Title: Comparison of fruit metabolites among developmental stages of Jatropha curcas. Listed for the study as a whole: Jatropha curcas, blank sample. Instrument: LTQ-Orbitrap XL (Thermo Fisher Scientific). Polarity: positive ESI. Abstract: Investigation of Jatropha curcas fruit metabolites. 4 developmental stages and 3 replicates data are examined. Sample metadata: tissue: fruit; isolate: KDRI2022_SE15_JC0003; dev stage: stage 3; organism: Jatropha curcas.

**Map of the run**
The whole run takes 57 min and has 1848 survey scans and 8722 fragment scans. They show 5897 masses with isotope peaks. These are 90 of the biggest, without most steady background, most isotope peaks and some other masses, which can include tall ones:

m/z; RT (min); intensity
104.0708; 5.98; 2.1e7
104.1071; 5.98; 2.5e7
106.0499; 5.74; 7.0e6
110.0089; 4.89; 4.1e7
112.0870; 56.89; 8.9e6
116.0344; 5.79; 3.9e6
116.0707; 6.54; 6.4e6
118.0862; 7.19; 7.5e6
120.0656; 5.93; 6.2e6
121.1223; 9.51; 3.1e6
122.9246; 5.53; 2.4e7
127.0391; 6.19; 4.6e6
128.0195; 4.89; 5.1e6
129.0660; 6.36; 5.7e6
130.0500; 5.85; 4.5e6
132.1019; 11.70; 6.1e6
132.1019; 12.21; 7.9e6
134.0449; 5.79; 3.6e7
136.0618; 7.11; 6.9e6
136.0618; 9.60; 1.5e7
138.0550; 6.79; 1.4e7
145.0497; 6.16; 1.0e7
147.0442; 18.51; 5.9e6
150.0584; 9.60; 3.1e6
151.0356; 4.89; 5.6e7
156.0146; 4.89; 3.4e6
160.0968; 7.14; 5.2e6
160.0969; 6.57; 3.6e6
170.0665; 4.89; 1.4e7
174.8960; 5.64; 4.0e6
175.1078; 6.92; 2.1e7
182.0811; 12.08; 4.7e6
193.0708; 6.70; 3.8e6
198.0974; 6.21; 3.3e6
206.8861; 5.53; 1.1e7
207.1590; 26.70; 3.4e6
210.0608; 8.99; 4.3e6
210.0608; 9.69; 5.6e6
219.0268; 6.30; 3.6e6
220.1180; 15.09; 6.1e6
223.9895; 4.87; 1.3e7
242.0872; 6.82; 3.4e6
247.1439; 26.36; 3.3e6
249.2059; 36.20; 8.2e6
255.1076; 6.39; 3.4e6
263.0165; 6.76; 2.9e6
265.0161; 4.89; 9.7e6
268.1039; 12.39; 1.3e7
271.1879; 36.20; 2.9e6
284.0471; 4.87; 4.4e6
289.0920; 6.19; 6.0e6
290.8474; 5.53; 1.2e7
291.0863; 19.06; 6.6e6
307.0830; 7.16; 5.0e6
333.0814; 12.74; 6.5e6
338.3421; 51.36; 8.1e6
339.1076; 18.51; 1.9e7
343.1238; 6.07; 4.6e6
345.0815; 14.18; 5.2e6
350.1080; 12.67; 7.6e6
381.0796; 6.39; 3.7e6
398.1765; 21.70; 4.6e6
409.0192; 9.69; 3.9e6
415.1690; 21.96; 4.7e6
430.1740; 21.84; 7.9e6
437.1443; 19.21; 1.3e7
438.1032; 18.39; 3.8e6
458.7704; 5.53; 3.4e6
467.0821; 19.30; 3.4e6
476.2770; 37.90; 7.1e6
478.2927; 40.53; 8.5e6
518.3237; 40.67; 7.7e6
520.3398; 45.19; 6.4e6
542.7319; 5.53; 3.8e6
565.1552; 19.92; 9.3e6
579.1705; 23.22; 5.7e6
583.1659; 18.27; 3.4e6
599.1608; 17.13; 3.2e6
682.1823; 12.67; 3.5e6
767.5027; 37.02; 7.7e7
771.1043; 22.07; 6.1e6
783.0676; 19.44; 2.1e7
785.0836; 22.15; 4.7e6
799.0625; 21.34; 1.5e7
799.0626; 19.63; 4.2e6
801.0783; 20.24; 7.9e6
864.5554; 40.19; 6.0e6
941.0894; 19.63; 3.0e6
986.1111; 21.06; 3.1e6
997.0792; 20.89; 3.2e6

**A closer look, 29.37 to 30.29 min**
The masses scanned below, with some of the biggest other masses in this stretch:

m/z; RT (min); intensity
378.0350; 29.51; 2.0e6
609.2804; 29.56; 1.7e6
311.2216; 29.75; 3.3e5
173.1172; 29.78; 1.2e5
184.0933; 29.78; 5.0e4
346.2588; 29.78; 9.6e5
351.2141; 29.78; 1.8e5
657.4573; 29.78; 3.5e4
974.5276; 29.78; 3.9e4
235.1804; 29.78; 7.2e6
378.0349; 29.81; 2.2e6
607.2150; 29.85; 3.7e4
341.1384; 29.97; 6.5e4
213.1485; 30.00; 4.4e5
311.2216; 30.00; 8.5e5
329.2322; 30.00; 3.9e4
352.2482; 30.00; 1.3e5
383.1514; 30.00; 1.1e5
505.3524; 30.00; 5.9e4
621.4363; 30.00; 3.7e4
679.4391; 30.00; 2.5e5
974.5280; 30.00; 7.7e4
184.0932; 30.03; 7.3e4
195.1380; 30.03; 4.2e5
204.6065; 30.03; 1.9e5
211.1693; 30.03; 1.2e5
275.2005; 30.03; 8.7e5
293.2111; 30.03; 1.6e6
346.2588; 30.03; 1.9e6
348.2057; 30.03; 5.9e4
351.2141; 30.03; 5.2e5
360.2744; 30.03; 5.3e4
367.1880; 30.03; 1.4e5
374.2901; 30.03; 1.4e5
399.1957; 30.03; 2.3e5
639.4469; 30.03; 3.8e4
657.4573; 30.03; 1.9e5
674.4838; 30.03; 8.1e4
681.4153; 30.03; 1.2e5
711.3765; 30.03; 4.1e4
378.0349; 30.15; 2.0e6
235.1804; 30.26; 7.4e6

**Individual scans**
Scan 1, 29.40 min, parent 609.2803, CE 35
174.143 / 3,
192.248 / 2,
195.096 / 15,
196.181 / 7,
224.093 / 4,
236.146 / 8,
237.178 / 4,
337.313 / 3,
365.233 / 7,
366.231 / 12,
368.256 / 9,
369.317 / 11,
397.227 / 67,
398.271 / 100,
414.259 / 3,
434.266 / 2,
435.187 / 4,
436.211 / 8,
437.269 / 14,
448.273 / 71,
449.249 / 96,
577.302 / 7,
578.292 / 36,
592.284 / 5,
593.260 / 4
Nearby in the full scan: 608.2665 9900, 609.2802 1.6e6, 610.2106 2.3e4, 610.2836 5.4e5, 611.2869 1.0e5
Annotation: Likely Reserpine, COC(=O)C1C2CC3c4[nH]c5cc(OC)ccc5c4CCN3CC2CC(OC(=O)c2cc(OC)c(OC)c(OC)c2)C1OC or a close isomer (C33H40N2O9, [M+H]+). This scan alone may not settle the call.
Fragment ions:
- m/z 437.269 C28H37O4+
- m/z 436.211 C26H30NO5+
- m/z 398.271 C25H36NO3+
- m/z 397.227 C27H29N2O+
- m/z 368.256 C24H34NO2+
- m/z 365.233 C21H33O5+
- m/z 195.096 C6H15N2O5+
Candidates for C33H40N2O9 [M+H]+, with the chance of each:
- Reserpine, COC(=O)C1C2CC3c4[nH]c5cc(OC)ccc5c4CCN3CC2CC(OC(=O)c2cc(OC)c(OC)c(OC)c2)C1OC (23%)
- Methoserpidine, COC(=O)C1C2CC3c4[nH]c5ccc(OC)cc5c4CCN3CC2CC(OC(=O)c2cc(OC)c(OC)c(OC)c2)C1OC (9%)
- none of these (68%)

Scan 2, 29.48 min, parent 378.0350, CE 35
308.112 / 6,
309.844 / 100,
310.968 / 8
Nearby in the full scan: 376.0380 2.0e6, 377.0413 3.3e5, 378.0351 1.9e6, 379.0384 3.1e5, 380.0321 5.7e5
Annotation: Likely inorganic or metal-containing ion. This scan alone may not settle the call.

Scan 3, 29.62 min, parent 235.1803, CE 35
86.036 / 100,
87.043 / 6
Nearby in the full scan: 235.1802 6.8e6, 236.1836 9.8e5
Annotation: Tentative composition C14H23N2O+. Much of the strong signal is not assigned to this ion.

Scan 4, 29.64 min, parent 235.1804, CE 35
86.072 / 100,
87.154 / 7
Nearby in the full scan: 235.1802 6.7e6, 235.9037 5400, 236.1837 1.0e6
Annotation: Tentative composition C14H23N2O+. This scan alone may not settle the call.

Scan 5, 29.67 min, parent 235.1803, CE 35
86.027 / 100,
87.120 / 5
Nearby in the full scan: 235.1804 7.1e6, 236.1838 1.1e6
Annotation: Tentative composition C14H23N2O+. This scan alone may not settle the call. Much of the strong signal is not assigned to this ion.

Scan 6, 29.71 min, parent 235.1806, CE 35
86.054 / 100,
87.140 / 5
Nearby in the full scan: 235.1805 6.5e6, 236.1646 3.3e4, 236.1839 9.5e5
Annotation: Tentative composition C14H23N2O+. This scan alone may not settle the call. Much of the strong signal is not assigned to this ion.

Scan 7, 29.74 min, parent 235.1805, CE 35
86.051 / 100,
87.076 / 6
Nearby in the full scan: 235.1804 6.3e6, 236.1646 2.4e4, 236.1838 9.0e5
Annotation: Tentative composition C14H23N2O+. This scan alone may not settle the call. Much of the strong signal is not assigned to this ion.

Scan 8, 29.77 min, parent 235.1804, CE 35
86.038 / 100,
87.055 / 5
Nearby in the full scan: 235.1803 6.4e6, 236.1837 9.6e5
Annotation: Tentative composition C14H23N2O+. This scan alone may not settle the call. Much of the strong signal is not assigned to this ion.

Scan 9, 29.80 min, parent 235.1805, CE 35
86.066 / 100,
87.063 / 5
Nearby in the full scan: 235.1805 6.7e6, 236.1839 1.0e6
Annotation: Tentative composition C14H23N2O+. This scan alone may not settle the call. Much of the strong signal is not assigned to this ion.

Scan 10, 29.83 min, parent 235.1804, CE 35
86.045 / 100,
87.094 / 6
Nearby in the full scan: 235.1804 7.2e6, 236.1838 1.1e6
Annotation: Tentative composition C14H23N2O+. This scan alone may not settle the call. Much of the strong signal is not assigned to this ion.

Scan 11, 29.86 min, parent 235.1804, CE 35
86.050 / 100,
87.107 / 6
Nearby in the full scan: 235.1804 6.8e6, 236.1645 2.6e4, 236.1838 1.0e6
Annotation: Tentative composition C14H23N2O+. This scan alone may not settle the call. Much of the strong signal is not assigned to this ion.

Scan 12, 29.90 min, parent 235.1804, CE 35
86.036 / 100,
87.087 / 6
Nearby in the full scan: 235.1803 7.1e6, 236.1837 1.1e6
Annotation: Tentative composition C14H23N2O+. This scan alone may not settle the call. Much of the strong signal is not assigned to this ion.

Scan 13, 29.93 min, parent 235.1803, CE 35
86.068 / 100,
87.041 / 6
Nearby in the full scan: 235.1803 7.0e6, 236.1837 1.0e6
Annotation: Tentative composition C14H23N2O+. This scan alone may not settle the call. Much of the strong signal is not assigned to this ion.

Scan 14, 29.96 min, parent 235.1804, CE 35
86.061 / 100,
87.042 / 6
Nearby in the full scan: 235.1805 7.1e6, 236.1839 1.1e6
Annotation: Tentative composition C14H23N2O+. This scan alone may not settle the call.
Fragment ions:
- m/z 86.061 C4H8NO+

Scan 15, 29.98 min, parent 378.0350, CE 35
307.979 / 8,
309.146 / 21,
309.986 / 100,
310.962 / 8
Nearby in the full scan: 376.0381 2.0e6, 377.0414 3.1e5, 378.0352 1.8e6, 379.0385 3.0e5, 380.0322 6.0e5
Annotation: Likely inorganic or metal-containing ion.

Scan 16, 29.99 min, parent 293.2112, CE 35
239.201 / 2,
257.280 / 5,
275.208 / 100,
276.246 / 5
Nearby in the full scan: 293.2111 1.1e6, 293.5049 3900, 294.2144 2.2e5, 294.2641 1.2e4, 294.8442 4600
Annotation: The ion is C18H29O3+. This scan alone may not settle the call. Much of the strong signal is not assigned to this ion.

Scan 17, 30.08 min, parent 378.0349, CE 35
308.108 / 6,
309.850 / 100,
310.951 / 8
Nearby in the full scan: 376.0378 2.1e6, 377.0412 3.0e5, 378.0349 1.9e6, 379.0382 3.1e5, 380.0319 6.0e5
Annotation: Likely inorganic or metal-containing ion. This scan alone may not settle the call.

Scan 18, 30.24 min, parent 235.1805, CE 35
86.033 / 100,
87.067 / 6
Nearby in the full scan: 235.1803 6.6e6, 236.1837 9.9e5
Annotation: Tentative composition C14H23N2O+. Much of the strong signal is not assigned to this ion.

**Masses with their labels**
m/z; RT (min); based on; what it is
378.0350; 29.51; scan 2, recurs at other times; probably an inorganic or metal-containing ion (perhaps background, or a peak's tail)
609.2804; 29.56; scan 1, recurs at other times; likely Reserpine or an isomer, C33H40N2O9 [M+H]+, often an added standard (perhaps background, or a peak's tail)
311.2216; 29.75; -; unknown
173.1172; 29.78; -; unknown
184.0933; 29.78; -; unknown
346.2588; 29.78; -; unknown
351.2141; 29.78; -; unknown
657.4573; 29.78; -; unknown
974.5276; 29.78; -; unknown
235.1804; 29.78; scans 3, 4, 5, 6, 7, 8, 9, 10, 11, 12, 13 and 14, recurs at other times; tentatively C14H23N2O+ (the spectrum may be mixed) (perhaps background, or a peak's tail)
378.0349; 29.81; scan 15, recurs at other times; probably an inorganic or metal-containing ion (perhaps background, or a peak's tail)
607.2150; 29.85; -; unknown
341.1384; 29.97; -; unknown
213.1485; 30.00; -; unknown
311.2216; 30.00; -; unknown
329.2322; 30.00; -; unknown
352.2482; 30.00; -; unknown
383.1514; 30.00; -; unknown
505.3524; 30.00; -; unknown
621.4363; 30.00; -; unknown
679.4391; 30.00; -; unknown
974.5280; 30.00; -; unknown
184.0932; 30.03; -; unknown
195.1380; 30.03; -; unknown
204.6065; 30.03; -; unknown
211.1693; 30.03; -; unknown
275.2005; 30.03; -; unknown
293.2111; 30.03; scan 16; probably C18H29O3+ (the spectrum may be mixed)
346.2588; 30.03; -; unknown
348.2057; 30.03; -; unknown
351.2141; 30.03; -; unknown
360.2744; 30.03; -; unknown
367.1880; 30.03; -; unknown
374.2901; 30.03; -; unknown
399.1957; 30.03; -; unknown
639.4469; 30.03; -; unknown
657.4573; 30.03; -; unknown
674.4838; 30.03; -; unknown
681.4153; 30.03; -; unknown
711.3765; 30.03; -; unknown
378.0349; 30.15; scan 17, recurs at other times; probably an inorganic or metal-containing ion (perhaps background, or a peak's tail)
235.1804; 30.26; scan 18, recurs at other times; tentatively C14H23N2O+ (the spectrum may be mixed) (perhaps background, or a peak's tail)